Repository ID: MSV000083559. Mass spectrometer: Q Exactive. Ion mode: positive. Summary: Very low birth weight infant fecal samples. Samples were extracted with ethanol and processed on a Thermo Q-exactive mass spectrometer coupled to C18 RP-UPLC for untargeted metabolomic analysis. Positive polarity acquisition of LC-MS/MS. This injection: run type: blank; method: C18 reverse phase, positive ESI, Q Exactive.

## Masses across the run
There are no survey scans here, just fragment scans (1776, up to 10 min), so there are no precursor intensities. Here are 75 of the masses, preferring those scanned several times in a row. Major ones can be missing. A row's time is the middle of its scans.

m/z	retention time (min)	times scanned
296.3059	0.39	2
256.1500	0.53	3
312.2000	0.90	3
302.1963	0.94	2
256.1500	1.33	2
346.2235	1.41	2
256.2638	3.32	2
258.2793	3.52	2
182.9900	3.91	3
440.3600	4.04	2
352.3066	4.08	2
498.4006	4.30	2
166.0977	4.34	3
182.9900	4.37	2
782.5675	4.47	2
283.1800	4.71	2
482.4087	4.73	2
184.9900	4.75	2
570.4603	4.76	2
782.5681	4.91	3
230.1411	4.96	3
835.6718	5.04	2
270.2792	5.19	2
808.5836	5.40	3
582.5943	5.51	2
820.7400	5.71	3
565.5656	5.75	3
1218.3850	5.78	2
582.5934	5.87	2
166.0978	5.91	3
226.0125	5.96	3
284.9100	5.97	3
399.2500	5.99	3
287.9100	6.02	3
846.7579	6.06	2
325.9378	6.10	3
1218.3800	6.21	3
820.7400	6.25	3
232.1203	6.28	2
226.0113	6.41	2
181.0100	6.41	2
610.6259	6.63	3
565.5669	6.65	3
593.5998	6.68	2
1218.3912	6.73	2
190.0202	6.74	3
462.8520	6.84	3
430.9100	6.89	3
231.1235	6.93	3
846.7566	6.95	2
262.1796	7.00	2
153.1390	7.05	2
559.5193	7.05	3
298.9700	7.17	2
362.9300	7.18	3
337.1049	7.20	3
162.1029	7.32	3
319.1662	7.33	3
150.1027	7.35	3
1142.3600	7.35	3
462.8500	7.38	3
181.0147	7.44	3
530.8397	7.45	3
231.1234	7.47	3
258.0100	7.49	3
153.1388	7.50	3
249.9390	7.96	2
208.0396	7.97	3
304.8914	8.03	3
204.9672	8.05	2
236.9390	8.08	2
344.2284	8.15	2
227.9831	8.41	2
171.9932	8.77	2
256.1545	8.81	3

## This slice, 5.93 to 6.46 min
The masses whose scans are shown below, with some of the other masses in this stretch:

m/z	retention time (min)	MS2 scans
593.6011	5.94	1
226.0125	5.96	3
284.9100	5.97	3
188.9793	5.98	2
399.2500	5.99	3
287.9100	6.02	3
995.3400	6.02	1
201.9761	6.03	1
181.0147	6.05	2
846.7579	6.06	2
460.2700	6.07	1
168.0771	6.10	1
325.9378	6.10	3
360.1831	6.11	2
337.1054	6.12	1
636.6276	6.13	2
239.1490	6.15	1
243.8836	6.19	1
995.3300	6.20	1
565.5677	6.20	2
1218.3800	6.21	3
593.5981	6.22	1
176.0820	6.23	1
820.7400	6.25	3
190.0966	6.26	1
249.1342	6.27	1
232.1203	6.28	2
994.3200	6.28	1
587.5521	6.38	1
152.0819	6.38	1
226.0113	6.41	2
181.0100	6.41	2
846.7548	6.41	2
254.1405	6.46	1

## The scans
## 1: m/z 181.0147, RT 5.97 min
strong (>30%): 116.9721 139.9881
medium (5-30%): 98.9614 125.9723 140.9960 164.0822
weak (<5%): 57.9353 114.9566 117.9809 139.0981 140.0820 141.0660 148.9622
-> Likely inorganic or metal-containing ion.

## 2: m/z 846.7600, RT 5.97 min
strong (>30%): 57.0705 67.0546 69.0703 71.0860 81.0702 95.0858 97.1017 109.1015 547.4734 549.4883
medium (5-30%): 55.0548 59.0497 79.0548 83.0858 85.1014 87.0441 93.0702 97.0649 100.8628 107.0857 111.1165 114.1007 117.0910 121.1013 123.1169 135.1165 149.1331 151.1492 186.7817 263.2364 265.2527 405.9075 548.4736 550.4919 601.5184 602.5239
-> Level 3: TG 50:3 | C53H96O6 | [M+NH4]+.
Fragment ions: 601.5184: C39H69O4+; 549.4883: C35H65O4+; 547.4734: C35H63O4+; 265.2527: C18H33O+; 263.2364: C18H31O+; 151.1492: C11H19+; 149.1331: C11H17+; 135.1165: C10H15+; 123.1169: C9H15+; 121.1013: C9H13+; 117.0910: C6H13O2+; 111.1165: C8H15+; 109.1015: C8H13+; 107.0857: C8H11+; 97.1017: C7H13+; 97.0649: C6H9O+; 95.0858: C7H11+; 93.0702: C7H9+; 87.0441: C4H7O2+; 85.1014: C6H13+; 83.0858: C6H11+; 81.0702: C6H9+; 79.0548: C6H7+; 71.0860: C5H11+; 69.0703: C5H9+; 67.0546: C5H7+; 59.0497: C3H7O+; 57.0705: C4H9+; 55.0548: C4H7+

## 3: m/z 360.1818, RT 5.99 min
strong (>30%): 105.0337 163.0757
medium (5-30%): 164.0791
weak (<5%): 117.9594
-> [M+NH4]+ of C20H22O5; best candidate, uncertain: Di(propylene glycol) dibenzoate, CC(COCC(C)OC(=O)c1ccccc1)OC(=O)c1ccccc1. Likely class: Benzene and substituted derivatives.
Fragment ions: 163.0757: C10H11O2+; 105.0337: C7H5O+
Ranked candidates for C20H22O5 [M+NH4]+: Di(propylene glycol) dibenzoate, CC(COCC(C)OC(=O)c1ccccc1)OC(=O)c1ccccc1: 0.63; 2-(2-benzoyloxypropoxy)propyl benzoate, CC(COC(=O)c1ccccc1)OCC(C)OC(=O)c1ccccc1: 0.14; 2-(1-benzoyloxypropan-2-yloxy)propyl benzoate, CC(COC(=O)c1ccccc1)OC(C)COC(=O)c1ccccc1: 0.06; 3-(3-benzoyloxypropoxy)propyl benzoate, O=C(OCCCOCCCOC(=O)c1ccccc1)c1ccccc1: 0.04; something else: 0.13

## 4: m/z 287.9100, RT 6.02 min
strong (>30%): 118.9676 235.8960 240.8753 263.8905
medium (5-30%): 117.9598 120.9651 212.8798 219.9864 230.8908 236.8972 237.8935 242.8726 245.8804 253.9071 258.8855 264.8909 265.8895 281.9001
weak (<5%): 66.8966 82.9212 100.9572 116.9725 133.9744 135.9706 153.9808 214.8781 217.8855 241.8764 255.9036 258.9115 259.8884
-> Likely inorganic or metal-containing ion.

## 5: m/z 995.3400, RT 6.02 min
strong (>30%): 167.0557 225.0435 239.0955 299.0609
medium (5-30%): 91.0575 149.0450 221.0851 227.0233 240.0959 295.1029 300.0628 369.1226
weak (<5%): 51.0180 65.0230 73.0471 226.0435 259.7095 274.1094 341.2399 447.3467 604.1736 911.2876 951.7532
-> Likely siloxane background ion.

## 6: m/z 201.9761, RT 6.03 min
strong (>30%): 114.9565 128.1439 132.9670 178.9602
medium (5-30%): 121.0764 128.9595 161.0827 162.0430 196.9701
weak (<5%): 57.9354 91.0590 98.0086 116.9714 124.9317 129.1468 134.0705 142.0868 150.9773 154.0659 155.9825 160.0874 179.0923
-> Likely inorganic or metal-containing ion.

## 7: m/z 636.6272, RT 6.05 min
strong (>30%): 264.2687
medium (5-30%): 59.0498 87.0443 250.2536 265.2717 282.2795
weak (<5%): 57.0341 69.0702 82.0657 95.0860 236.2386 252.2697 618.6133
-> The fragments point to ceramide: Cer 18:1;O2/23:0, C41H81NO3, [M+H]+.
Fragment ions: 282.2795: C18H36NO+; 264.2687: C18H34N+; 252.2697: C17H34N+; 250.2536: C17H32N+; 87.0443: C4H7O2+; 59.0498: C3H7O+

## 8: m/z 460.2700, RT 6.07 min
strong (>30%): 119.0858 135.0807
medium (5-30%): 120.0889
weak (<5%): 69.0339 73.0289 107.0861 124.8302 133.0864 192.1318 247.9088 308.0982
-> By mass alone: 135.0807 C9H11O+, 119.0858 C9H11+. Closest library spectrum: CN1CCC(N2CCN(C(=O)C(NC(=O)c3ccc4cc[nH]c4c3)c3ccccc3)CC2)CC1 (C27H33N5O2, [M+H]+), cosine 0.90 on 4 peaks; too weak to name it.

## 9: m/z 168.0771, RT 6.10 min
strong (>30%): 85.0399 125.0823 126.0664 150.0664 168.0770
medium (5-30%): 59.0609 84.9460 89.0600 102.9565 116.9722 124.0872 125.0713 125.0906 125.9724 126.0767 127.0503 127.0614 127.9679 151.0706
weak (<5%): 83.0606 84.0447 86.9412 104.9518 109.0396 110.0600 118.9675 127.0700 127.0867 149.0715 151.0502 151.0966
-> Ion C7H10N3O2+, likely [M+H]+ of C7H9N3O2; structure open.
Fragment ions: 168.0770: C7H10N3O2+ precursor; 150.0664: C7H8N3O+ loss of H2O; 127.0503: C5H7N2O2+ loss of C2H3N; 126.0664: C5H8N3O+ loss of C2H2O; 125.0713: C6H9N2O+ loss of HNCO; 124.0872: C6H10N3+ loss of CO2; 110.0600: C6H8NO+ loss of CH2N2O; 85.0399: C3H5N2O+ loss of C4H5NO; 84.0447: C4H6NO+ loss of C3H4N2O; 83.0606: C4H7N2+ loss of C3H3NO2; 59.0609: C2H7N2+

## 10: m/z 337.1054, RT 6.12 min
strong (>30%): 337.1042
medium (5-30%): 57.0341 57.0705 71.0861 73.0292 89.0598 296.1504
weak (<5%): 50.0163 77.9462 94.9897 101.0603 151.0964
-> Tentative composition C18H18NaO5+. A better scan would help confirm this.
Fragment ions: 337.1042: C18H18NaO5+ precursor; 101.0603: C5H9O2+; 73.0292: C3H5O2+; 71.0861: C5H11+; 57.0705: C4H9+; 57.0341: C3H5O+

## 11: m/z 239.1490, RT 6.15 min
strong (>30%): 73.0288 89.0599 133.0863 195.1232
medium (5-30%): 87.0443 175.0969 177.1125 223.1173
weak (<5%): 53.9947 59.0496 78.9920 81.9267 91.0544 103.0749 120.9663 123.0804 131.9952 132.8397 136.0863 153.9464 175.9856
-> [M+H]+ of C10H22O6, probably pentaethylene glycol, OCCOCCOCCOCCOCCO. Likely class: Organooxygen compounds.
Fragment ions: 223.1173: C9H19O6+ loss of CH4; 195.1232: C8H19O5+ loss of C2H4O; 177.1125: C8H17O4+ from *CCOCCOCCOCCO; 175.0969: C8H15O4+; 133.0863: C6H13O3+ from *CCOCCOCCO; 91.0544: C7H7+; 89.0599: C4H9O2+ from *CCOCCO; 87.0443: C4H7O2+; 73.0288: C3H5O2+
Ranked candidates for C10H22O6 [M+H]+: pentaethylene glycol, OCCOCCOCCOCCOCCO: 0.87; something else: 0.13

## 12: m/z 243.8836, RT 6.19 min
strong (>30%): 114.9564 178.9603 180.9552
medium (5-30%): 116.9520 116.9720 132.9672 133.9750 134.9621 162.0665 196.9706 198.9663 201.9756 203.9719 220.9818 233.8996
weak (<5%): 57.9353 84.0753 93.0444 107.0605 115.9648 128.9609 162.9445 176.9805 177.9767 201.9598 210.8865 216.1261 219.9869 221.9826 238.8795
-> Likely inorganic or metal-containing ion.

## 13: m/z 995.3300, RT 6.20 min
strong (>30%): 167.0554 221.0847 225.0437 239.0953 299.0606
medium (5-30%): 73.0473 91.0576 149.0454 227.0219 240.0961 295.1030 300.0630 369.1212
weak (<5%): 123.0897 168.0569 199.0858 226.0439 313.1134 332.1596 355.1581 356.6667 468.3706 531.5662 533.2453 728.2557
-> Likely siloxane background ion.

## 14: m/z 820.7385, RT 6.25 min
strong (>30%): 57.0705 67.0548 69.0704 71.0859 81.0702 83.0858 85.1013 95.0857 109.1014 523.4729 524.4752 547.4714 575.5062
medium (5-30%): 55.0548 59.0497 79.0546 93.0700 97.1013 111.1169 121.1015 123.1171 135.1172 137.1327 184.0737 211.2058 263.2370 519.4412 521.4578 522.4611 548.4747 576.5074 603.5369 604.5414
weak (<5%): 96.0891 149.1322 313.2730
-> Lipid: TG 48:2 (C51H94O6, [M+NH4]+). Only the total of carbons and double bonds is known.
Fragment ions: 603.5369: C39H71O4+; 575.5062: C37H67O4+; 547.4714: C35H63O4+; 523.4729: C33H63O4+; 521.4578: C33H61O4+; 519.4412: C33H59O4+; 313.2730: C19H37O3+; 263.2370: C18H31O+; 211.2058: C14H27O+; 149.1322: C11H17+; 137.1327: C10H17+; 135.1172: C10H15+; 123.1171: C9H15+; 121.1015: C9H13+; 111.1169: C8H15+; 109.1014: C8H13+; 97.1013: C7H13+; 95.0857: C7H11+; 93.0700: C7H9+; 85.1013: C6H13+; 83.0858: C6H11+; 81.0702: C6H9+; 79.0546: C6H7+; 71.0859: C5H11+; 69.0704: C5H9+; 67.0548: C5H7+; 59.0497: C3H7O+; 57.0705: C4H9+; 55.0548: C4H7+

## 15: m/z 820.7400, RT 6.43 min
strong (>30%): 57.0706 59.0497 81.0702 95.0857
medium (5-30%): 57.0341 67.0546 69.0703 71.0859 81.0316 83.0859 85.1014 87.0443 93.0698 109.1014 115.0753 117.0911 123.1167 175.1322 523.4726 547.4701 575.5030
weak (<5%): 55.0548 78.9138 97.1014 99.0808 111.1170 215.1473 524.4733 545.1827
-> Lipid: TG 48:2 (C51H94O6, [M+NH4]+).
Fragment ions: 575.5030: C37H67O4+; 523.4726: C33H63O4+; 123.1167: C9H15+; 117.0911: C6H13O2+; 115.0753: C6H11O2+; 109.1014: C8H13+; 97.1014: C7H13+; 95.0857: C7H11+; 93.0698: C7H9+; 87.0443: C4H7O2+; 85.1014: C6H13+; 83.0859: C6H11+; 81.0702: C6H9+; 71.0859: C5H11+; 69.0703: C5H9+; 67.0546: C5H7+; 59.0497: C3H7O+; 57.0706: C4H9+; 57.0341: C3H5O+

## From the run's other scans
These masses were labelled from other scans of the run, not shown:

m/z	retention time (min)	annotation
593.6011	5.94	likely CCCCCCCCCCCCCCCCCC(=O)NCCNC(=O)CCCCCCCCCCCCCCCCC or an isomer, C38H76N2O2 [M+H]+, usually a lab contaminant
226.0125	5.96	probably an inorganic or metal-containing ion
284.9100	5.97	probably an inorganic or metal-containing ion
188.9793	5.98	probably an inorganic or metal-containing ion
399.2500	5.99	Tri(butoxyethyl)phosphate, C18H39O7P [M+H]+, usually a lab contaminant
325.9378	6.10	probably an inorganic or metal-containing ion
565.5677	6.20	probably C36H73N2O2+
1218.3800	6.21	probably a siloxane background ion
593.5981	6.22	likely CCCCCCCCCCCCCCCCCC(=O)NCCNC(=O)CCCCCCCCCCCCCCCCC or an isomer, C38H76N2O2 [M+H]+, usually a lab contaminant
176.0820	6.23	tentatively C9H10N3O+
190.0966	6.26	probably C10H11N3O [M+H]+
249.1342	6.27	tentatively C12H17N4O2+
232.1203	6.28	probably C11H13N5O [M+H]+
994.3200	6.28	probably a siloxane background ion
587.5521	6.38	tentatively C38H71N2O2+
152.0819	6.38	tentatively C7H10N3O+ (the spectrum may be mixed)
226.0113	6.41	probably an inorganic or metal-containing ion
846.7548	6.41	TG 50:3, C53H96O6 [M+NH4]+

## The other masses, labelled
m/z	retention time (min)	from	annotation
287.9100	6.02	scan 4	probably an inorganic or metal-containing ion
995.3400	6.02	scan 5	probably a siloxane background ion
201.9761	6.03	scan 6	probably an inorganic or metal-containing ion
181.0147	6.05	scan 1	probably an inorganic or metal-containing ion
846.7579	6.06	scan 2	TG 50:3, C53H96O6 [M+NH4]+
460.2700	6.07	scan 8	unknown
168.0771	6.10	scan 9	probably C7H9N3O2 [M+H]+
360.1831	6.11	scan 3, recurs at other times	tentatively Di(propylene glycol) dibenzoate, C20H22O5 [M+NH4]+, usually a lab contaminant (perhaps background, or a peak's tail)
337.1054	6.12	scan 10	tentatively C18H18NaO5+
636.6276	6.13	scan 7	Cer 18:1;O2/23:0, C41H81NO3 [M+H]+
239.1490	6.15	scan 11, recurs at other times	likely pentaethylene glycol, C10H22O6 [M+H]+, usually a lab contaminant (perhaps background, or a peak's tail)
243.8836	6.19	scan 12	probably an inorganic or metal-containing ion
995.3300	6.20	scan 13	probably a siloxane background ion
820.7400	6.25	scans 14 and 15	TG 48:2, C51H94O6 [M+NH4]+
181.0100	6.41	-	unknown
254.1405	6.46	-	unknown